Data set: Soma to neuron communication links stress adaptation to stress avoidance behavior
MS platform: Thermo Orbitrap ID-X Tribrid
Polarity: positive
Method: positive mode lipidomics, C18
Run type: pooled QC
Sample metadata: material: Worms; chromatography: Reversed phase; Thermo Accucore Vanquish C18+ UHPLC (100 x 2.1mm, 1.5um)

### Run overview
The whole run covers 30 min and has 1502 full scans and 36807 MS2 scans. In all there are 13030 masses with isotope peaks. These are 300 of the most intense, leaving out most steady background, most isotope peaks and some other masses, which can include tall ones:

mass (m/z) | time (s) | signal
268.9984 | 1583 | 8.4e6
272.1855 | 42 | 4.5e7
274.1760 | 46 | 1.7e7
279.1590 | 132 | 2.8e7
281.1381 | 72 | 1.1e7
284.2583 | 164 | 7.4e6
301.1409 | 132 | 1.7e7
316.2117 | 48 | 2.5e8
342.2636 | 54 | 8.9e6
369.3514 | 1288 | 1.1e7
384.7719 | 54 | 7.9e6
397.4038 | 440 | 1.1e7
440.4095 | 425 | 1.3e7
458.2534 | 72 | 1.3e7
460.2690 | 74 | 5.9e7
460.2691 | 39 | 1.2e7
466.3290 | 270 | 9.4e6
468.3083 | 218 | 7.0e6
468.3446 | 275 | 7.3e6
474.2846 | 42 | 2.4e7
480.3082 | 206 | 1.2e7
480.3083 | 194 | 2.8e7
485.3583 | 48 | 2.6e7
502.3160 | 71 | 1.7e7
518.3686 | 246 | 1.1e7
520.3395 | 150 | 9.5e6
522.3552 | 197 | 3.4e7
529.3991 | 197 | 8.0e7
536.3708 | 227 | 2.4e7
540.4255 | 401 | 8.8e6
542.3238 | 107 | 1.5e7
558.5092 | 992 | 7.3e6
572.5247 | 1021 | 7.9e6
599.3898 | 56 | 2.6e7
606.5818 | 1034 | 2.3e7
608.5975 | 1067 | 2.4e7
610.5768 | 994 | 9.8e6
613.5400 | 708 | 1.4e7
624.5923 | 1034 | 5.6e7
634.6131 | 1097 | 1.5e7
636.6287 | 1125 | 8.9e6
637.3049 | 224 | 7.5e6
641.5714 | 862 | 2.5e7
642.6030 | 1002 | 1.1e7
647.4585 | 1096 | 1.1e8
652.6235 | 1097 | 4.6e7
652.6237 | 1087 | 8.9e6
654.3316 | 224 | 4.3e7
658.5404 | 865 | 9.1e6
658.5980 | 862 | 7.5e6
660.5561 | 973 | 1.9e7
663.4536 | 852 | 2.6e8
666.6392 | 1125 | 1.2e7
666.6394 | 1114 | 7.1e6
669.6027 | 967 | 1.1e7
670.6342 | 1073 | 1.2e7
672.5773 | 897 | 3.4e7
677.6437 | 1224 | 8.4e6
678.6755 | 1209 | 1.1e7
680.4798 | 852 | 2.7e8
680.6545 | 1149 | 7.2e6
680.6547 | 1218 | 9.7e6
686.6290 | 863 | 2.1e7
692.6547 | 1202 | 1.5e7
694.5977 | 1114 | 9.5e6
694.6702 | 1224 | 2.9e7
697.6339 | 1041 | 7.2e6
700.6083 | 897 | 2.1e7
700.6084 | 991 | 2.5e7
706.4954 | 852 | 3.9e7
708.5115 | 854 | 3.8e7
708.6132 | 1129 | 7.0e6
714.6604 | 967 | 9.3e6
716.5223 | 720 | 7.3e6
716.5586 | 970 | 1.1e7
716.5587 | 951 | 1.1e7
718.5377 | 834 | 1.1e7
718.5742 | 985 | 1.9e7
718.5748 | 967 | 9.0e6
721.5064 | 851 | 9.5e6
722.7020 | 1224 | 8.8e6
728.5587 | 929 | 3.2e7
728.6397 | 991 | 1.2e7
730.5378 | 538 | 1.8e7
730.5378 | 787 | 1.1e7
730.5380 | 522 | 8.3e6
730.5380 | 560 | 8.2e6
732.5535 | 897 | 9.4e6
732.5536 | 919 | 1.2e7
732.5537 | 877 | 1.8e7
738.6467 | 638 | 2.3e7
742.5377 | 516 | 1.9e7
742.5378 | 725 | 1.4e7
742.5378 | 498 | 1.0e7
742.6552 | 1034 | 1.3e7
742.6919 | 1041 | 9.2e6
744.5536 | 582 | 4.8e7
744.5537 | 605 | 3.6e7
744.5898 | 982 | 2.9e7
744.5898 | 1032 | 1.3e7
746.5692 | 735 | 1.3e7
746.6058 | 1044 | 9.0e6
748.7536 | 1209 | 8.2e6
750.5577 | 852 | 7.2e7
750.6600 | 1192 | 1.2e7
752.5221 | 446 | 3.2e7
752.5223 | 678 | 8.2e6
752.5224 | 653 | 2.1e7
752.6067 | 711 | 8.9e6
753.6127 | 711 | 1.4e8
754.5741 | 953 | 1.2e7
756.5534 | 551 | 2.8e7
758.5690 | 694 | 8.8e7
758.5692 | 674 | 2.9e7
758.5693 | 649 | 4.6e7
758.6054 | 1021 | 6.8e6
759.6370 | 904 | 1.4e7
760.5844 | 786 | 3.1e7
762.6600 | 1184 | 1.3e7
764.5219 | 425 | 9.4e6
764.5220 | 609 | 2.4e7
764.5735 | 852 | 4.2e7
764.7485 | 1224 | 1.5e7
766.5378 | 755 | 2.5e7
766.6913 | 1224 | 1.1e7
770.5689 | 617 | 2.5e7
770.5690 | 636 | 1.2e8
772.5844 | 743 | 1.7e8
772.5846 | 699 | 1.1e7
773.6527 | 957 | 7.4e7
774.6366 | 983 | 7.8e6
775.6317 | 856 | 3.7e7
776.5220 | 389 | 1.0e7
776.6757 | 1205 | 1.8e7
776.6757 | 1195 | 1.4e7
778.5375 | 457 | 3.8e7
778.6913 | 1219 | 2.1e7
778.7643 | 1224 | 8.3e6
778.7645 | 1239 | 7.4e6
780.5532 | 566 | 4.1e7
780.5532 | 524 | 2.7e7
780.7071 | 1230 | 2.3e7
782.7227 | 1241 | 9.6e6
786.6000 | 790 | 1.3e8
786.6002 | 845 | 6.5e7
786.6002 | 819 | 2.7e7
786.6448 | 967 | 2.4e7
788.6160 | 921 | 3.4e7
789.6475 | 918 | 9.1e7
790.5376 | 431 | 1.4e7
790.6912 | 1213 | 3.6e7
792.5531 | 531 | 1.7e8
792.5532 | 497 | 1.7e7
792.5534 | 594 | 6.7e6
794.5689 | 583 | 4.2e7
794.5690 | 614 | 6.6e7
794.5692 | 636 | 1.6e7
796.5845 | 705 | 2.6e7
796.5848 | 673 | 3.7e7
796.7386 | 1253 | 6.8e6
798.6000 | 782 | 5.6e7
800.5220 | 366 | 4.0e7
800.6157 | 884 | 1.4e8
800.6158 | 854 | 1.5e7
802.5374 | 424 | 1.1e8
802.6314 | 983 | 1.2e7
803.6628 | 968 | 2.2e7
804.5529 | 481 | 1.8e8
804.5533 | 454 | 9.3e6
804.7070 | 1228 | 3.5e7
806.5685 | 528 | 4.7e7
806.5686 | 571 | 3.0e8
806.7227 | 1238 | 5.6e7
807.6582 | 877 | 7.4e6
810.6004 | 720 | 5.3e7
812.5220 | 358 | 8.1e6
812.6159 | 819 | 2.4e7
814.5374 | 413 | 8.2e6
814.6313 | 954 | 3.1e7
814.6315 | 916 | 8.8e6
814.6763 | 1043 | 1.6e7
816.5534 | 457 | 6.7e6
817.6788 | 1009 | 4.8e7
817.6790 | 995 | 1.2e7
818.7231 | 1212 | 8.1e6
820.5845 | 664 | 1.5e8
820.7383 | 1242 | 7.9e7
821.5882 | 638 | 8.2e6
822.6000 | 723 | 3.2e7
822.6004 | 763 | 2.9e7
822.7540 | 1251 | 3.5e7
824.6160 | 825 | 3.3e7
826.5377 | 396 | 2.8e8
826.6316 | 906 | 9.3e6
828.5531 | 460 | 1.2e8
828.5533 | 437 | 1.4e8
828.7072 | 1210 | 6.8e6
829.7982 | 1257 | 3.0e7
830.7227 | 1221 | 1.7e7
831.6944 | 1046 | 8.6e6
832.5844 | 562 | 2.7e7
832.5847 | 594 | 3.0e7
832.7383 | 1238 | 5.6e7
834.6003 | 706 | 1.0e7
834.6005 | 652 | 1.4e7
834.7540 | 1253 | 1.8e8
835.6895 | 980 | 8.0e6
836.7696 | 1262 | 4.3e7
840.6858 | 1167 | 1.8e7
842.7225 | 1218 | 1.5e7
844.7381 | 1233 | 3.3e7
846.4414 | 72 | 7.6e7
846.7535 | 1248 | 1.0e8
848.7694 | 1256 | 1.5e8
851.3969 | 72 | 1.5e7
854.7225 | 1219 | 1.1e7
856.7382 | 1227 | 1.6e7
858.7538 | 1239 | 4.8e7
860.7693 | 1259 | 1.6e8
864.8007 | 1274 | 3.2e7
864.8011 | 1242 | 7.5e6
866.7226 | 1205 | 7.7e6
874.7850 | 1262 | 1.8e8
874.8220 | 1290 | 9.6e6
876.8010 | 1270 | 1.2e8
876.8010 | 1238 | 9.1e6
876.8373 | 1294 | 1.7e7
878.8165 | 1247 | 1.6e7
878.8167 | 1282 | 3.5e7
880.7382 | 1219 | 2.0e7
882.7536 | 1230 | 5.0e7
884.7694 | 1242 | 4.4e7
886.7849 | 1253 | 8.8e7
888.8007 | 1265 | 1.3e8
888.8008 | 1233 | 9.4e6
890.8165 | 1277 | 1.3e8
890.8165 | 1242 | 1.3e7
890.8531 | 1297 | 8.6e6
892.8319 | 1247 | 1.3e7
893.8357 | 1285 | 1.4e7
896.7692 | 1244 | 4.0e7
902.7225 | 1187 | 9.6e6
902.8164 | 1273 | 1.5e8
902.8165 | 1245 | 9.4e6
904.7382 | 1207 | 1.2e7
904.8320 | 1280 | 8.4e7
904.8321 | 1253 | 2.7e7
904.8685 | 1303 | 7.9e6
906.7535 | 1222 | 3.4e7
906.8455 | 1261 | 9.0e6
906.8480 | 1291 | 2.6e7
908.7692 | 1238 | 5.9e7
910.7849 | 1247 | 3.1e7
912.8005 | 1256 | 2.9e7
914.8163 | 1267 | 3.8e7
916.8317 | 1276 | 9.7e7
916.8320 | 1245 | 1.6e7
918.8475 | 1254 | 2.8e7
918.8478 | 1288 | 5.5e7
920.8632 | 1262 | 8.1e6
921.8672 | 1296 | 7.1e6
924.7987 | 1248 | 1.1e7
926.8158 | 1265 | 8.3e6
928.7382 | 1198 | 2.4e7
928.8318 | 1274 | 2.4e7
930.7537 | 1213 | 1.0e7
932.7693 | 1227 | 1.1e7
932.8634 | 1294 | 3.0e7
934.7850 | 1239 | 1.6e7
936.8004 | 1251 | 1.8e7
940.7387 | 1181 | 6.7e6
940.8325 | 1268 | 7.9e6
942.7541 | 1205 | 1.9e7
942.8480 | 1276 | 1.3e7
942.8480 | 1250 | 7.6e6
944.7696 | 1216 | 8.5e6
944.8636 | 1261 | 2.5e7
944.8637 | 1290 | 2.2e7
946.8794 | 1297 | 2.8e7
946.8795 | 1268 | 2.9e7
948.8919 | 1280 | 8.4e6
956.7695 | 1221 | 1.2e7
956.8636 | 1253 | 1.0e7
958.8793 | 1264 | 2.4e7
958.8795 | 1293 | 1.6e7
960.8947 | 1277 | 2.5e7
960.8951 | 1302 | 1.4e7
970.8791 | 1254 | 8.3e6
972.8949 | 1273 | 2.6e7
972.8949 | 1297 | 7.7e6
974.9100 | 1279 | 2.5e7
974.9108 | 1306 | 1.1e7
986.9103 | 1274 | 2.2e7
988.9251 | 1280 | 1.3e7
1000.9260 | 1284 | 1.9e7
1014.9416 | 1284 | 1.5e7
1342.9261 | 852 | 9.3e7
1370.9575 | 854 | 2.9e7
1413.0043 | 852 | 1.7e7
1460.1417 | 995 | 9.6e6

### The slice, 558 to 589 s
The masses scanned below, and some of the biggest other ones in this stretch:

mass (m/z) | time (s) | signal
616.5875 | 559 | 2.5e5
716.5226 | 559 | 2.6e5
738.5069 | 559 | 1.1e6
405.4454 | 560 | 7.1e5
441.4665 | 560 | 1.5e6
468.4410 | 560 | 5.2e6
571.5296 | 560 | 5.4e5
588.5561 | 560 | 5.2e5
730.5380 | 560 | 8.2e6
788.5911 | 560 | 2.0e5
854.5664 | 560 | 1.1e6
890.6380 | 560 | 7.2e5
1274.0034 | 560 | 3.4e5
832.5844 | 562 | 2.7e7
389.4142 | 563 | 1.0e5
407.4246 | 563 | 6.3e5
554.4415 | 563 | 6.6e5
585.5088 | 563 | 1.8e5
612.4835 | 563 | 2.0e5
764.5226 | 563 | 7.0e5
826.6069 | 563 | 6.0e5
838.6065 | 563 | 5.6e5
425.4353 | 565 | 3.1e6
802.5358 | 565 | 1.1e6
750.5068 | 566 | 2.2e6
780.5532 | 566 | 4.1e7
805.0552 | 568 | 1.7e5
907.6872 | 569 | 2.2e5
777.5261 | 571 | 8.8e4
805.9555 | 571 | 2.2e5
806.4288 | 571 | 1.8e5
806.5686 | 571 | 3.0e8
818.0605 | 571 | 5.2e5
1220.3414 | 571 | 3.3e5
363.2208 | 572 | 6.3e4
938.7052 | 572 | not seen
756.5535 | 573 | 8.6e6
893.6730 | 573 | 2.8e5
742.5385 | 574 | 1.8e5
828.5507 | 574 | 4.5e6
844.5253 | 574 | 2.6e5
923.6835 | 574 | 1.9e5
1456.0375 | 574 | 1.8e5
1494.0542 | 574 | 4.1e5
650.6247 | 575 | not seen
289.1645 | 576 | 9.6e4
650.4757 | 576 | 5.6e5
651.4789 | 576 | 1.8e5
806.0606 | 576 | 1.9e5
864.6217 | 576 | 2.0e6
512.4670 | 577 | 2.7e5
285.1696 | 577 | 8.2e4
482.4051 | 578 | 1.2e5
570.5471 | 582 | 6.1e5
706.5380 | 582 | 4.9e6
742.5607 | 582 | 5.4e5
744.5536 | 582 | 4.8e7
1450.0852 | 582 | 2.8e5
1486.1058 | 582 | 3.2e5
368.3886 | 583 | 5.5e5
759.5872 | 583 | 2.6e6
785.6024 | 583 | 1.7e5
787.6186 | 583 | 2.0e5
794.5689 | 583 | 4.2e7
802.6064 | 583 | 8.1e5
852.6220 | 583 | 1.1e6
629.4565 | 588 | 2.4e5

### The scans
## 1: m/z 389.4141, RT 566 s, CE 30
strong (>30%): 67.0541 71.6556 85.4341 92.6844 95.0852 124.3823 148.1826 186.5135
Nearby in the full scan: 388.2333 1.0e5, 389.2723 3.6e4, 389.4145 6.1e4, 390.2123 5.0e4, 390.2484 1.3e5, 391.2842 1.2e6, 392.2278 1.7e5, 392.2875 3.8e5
Tentative composition C28H53+. This scan alone may not settle the call. Some main peaks are unassigned, so the spectrum may be mixed. The spectrum may be mixed.

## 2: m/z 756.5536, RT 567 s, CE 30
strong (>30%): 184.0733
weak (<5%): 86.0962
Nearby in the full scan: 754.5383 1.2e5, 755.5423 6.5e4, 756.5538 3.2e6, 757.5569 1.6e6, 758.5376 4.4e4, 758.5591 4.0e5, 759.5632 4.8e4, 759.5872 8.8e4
Likely formula C42H78NO8P ([M+H]+, ion C42H79NO8P+).
Peak formulas, by exact mass: 184.0733 C5H15NO4P+

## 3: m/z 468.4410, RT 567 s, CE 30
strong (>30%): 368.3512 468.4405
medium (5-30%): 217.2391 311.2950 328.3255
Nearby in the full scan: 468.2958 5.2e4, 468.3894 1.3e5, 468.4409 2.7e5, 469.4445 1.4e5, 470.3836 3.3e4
Composition C29H58NO3+; not identified further.
Peak formulas, by exact mass: 468.4405 precursor | 368.3512 C23H46NO2+
Possible structures for C29H57NO3 [M+H]+ (probability): CCCCCCCCCCCCCCCCCC(=O)OCCN1C(C)(C)CC(O)CC1(C)C (0.09) | CCCCCCCCCCCCCCCCCCOC(=O)CN1C(C)(C)CC(O)CC1(C)C (0.04) | none of these (0.87)

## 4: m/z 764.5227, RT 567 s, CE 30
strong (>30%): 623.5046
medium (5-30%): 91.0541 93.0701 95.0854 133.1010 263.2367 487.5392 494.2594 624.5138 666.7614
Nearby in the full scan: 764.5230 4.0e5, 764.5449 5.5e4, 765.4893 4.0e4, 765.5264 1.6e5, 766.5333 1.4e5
PE 38:6, C43H74NO8P, [M+H]+; phosphatidylethanolamine by its class-specific fragments.
Peak formulas, by exact mass: 263.2367 C18H31O+ | 133.1010 C10H13+ | 95.0854 C7H11+ | 93.0701 C7H9+ | 91.0541 C7H7+

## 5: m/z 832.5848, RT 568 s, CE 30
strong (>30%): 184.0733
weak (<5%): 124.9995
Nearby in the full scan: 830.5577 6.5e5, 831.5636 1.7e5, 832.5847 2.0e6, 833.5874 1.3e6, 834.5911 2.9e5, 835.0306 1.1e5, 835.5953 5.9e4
Likely formula C48H82NO8P ([M+H]+, ion C48H83NO8P+). Class: Glycerophospholipids.
Peak formulas, by exact mass: 184.0733 C5H15NO4P+

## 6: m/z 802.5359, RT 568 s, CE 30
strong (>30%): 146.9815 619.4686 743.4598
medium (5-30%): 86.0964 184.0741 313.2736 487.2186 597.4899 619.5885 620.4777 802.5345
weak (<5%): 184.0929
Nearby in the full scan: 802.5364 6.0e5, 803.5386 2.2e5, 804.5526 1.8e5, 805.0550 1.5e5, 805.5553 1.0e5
Likely formula C44H78NO8P ([M+Na]+, ion C44H78NNaO8P+). Class: Glycerophospholipids.
Peak formulas, by exact mass: 802.5345 precursor | 743.4598 C41H69NaO8P+ (C3H9N lost) | 313.2736 C19H37O3+ | 146.9815 C2H5NaO4P+ | 86.0964 C5H12N+

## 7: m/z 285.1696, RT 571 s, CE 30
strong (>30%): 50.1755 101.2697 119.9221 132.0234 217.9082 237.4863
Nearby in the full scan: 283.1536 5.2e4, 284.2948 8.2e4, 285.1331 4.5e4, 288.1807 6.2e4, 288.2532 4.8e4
Tentative composition C15H25O5+. Another ion of the same compound would help confirm this. Some main peaks are unassigned, so the spectrum may be mixed.

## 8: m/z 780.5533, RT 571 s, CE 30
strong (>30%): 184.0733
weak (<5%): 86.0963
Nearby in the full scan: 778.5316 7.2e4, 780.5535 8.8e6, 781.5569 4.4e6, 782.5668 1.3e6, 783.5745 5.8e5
Appears at about the same time as scan 6, and together they fit one molecule, C44H78NO8P, as [M+Na]+ there and [M+H]+ here. That would make the ion C44H79NO8P+.
Peak formulas, by exact mass: 184.0733 C5H15NO4P+

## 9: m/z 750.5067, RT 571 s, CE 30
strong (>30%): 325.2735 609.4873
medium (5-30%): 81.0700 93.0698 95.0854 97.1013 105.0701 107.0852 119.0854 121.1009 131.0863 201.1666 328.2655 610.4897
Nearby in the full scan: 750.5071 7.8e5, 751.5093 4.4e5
Composition C42H73NO8P+; not identified further. Class: Glycerophospholipids.
Peak formulas, by exact mass: 609.4873 C40H65O4+ | 325.2735 C20H37O3+ | 121.1009 C9H13+ | 119.0854 C9H11+ | 107.0852 C8H11+ | 105.0701 C8H9+ | 97.1013 C7H13+ | 95.0854 C7H11+ | 93.0698 C7H9+ | 81.0700 C6H9+

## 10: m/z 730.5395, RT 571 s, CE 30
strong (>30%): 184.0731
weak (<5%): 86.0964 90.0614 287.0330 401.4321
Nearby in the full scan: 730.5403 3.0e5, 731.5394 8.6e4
[M+H]+ of PC 32:2, C40H76NO8P (rule-based lipid annotation).
Peak formulas, by exact mass: 184.0731 C5H15NO4P+

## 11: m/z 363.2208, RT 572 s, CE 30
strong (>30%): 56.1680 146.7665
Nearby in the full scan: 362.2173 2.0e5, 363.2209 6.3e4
Tentative composition C17H32NO7+. What was isolated is the M+1 isotope of that ion.

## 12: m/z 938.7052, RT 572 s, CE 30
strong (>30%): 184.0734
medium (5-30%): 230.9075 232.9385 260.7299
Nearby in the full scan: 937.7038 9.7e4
Tentative composition C50H101NO12P+.
Peak formulas, by exact mass: 184.0734 C5H15NO4P+

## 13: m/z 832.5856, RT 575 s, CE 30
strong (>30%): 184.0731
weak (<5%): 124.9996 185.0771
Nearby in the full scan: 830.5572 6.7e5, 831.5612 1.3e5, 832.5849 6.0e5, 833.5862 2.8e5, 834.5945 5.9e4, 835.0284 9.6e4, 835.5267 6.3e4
Likely formula C48H82NO8P ([M+H]+, ion C48H83NO8P+). Class: Glycerophospholipids.
Peak formulas, by exact mass: 184.0731 C5H15NO4P+

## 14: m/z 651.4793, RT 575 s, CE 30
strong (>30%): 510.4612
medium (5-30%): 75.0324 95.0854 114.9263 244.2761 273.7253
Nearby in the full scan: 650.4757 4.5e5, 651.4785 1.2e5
Tentative composition C34H69NO8P+. What was isolated is the M+1 isotope of that ion.

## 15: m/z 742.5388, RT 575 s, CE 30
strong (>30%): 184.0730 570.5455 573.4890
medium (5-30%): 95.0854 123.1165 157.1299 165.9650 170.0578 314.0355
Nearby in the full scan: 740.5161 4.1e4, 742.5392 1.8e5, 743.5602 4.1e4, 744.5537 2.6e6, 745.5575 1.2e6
Composition C41H77NO8P+; not identified further. Class: Glycerophospholipids.
Peak formulas, by exact mass: 573.4890 C40H63NO+• | 570.5455 C35H72NO4+ | 184.0730 C5H15NO4P+ | 170.0578 C4H13NO4P+ | 123.1165 C9H15+ | 95.0854 C7H11+

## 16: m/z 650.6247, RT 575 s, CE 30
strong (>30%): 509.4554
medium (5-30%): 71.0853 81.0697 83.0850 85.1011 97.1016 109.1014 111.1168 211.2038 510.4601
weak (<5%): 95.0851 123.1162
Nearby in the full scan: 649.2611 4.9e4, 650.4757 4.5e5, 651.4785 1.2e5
Small ions: 111.1168 C8H15+, 109.1014 C8H13+, 85.1011 C6H13+, 83.0850 C6H11+, 81.0697 C6H9+, 71.0853 C5H11+. Formula: undetermined. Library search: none.

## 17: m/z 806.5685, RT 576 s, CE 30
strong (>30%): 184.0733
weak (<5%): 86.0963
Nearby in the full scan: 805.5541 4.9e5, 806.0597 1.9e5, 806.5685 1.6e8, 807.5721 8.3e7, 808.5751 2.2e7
[M+H]+ of PC 38:6, C46H80NO8P.
Peak formulas, by exact mass: 184.0733 C5H15NO4P+

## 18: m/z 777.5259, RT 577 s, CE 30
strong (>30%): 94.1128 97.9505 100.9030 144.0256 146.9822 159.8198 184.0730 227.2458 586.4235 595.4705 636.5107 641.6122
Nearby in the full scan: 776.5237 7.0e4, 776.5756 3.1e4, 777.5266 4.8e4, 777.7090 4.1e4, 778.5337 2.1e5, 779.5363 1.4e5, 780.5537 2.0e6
Tentative composition C44H75NO8P+. What was isolated is the M+1 isotope of that ion.

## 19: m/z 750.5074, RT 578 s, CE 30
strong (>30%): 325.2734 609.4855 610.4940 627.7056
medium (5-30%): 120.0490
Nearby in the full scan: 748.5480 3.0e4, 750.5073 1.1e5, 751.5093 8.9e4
phosphatidylethanolamine; PE 37:6; C42H72NO8P; [M+H]+. Sum composition; the individual chains are not resolved.
Peak formulas, by exact mass: 610.4940 C36H69NO4P+ | 609.4855 C40H65O4+ | 325.2734 C20H37O3+

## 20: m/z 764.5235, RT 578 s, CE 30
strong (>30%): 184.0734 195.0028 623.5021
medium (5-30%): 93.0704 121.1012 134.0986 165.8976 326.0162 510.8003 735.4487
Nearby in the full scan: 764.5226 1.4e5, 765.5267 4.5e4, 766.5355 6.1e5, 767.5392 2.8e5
Composition C43H75NO8P+; not identified further. Class: Glycerophospholipids.
Peak formulas, by exact mass: 623.5021 C41H67O4+ | 184.0734 C5H15NO4P+ | 121.1012 C9H13+ | 93.0704 C7H9+

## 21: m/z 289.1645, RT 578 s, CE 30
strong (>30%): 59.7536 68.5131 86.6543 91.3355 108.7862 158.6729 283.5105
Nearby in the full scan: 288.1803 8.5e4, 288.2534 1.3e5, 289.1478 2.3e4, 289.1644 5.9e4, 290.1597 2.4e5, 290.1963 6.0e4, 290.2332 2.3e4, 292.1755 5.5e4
Tentative composition C14H25O6+. Another ion of the same compound would help confirm this. Some main peaks are unassigned, so the spectrum may be mixed.

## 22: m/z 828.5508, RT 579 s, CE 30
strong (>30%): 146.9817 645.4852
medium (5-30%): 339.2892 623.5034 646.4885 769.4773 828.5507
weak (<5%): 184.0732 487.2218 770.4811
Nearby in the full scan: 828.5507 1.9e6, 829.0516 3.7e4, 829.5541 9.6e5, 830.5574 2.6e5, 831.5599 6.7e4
Elutes with scan 17, and the two masses fit one molecule, C46H80NO8P, as [M+H]+ there and [M+Na]+ here. That would make the ion C46H80NNaO8P+.
Peak formulas, by exact mass: 828.5507 precursor | 769.4773 C43H71NaO8P+ (C3H9N lost) | 623.5034 C41H67O4+ | 339.2892 C21H39O3+ | 146.9817 C2H5NaO4P+

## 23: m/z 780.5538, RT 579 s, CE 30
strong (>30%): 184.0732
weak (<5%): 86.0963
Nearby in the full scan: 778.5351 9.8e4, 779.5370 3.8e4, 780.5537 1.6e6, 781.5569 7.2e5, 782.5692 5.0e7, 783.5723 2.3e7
Comes out with scan 6, and together they fit one molecule, C44H78NO8P, as [M+Na]+ there and [M+H]+ here. That would make the ion C44H79NO8P+.
Peak formulas, by exact mass: 184.0732 C5H15NO4P+

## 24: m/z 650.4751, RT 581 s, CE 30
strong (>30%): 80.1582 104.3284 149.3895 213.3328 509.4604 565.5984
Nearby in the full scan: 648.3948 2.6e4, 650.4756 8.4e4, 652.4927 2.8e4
Tentative composition C34H69NO8P+. This scan alone may not settle the call. Some main peaks are unassigned, so the spectrum may be mixed.

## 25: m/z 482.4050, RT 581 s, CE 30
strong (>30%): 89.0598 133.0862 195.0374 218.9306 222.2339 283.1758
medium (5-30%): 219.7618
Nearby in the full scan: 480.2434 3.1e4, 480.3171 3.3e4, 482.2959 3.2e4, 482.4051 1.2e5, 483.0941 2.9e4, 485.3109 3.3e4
Likely formula C25H52O7 ([M+NH4]+, ion C25H56NO7+).

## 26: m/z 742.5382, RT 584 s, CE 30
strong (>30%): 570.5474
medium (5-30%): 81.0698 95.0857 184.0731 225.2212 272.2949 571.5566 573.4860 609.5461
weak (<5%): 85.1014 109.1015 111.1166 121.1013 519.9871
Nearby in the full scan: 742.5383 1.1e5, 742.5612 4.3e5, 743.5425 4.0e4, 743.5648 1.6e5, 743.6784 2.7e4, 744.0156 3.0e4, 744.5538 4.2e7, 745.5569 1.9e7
Tentative composition C41H77NO8P+. The spectrum may be mixed.

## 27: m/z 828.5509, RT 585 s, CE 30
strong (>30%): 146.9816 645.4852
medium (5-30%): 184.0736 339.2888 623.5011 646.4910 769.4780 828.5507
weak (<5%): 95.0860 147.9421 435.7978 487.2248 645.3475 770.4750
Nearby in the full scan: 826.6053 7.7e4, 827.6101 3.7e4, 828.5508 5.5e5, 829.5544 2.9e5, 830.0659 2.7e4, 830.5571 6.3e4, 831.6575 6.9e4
Appears at about the same time as scan 17, and the two masses fit one molecule, C46H80NO8P, as [M+H]+ there and [M+Na]+ here. That would make the ion C46H80NNaO8P+.
Peak formulas, by exact mass: 828.5507 precursor | 769.4780 C43H71NaO8P+ (C3H9N lost) | 339.2888 C21H39O3+ | 146.9816 C2H5NaO4P+

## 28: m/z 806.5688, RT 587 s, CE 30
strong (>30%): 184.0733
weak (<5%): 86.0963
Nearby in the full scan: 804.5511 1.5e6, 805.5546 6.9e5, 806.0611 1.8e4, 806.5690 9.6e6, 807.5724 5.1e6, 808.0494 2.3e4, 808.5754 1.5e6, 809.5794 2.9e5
[M+H]+ of PC 38:6, C46H80NO8P.
Peak formulas, by exact mass: 184.0733 C5H15NO4P+

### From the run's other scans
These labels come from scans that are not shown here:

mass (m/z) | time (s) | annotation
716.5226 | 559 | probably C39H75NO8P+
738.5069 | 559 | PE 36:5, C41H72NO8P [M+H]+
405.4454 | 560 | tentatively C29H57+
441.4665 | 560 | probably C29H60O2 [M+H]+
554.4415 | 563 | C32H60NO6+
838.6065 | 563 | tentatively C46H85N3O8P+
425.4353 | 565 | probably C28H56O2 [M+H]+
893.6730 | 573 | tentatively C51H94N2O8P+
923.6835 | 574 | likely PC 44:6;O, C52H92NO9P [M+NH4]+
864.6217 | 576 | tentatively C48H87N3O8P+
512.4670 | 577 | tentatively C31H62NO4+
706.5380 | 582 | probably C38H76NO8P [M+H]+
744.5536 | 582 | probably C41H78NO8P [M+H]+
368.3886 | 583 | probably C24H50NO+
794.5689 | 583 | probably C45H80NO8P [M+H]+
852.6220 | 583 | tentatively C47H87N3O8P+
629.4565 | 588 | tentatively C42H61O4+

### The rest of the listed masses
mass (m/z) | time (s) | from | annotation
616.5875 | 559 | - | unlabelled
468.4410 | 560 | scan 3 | C29H58NO3+
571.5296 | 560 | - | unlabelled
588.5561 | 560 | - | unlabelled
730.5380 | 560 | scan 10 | PC 32:2, C40H76NO8P [M+H]+
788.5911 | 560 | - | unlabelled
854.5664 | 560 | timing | probably [M+Na]+ of the molecule that gives 832.5844 (C48H82NO8P)
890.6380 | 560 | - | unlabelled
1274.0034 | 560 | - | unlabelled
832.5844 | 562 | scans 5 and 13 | probably C48H82NO8P [M+H]+
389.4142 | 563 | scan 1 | tentatively C28H53+ (the spectrum may be mixed)
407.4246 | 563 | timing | probably [M+H-H2O]+ of the molecule that gives 425.4353 (C28H56O2)
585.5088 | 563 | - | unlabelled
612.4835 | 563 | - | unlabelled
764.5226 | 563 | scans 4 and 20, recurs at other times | PE 38:6, C43H74NO8P [M+H]+ (perhaps background, or a peak's tail)
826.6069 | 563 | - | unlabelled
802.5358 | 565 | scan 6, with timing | probably [M+Na]+ of the molecule that gives 780.5532 (C44H78NO8P)
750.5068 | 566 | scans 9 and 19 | PE 37:6, C42H72NO8P [M+H]+
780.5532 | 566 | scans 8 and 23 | probably C44H78NO8P [M+H]+
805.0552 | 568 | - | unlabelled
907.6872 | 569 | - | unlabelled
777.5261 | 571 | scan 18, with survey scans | probably an isotope peak of 776.5233
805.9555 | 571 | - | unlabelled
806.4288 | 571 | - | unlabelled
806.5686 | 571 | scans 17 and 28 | PC 38:6, C46H80NO8P [M+H]+
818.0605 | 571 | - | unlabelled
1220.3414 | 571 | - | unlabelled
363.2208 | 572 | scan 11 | perhaps an isotope peak of C17H32NO7+
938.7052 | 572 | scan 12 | tentatively C50H101NO12P+ (not in the survey scan, so doubtful)
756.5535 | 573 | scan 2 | probably C42H78NO8P [M+H]+
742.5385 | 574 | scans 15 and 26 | C41H77NO8P+
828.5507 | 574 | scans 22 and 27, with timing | probably [M+Na]+ of the molecule that gives 806.5686 (PC 38:6)
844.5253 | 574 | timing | probably [M+K]+ of the molecule that gives 806.5686 (PC 38:6)
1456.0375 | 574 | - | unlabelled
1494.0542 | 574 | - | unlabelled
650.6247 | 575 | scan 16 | unlabelled
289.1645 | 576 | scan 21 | tentatively C14H25O6+ (the spectrum may be mixed)
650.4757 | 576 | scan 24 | tentatively C34H69NO8P+ (the spectrum may be mixed)
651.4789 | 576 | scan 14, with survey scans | probably an isotope peak of 650.4757
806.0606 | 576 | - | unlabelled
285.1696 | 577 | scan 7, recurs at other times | tentatively C15H25O5+ (the spectrum may be mixed) (perhaps background, or a peak's tail)
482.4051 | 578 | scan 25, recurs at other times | probably C25H52O7 [M+NH4]+ (perhaps background, or a peak's tail)
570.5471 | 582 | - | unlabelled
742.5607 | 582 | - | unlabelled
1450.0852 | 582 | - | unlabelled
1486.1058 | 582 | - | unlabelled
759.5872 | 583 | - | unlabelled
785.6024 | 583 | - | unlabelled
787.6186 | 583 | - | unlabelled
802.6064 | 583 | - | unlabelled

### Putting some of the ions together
- At 562 s, 2 masses probably come from one molecule, C48H82NO8P: 832.5844 [M+H]+ and 854.5664 [M+Na]+.
- At 565 s, 2 masses probably come from one molecule, C28H56O2: 425.4353 [M+H]+ and 407.4246 [M+H-H2O]+.
- At 566 s, 2 masses probably come from one molecule, C44H78NO8P: 780.5532 [M+H]+ and 802.5358 [M+Na]+.
- At 571 s, 3 masses probably come from one molecule, PC 38:6 (C46H80NO8P): 806.5686 [M+H]+, 828.5507 [M+Na]+ and 844.5253 [M+K]+.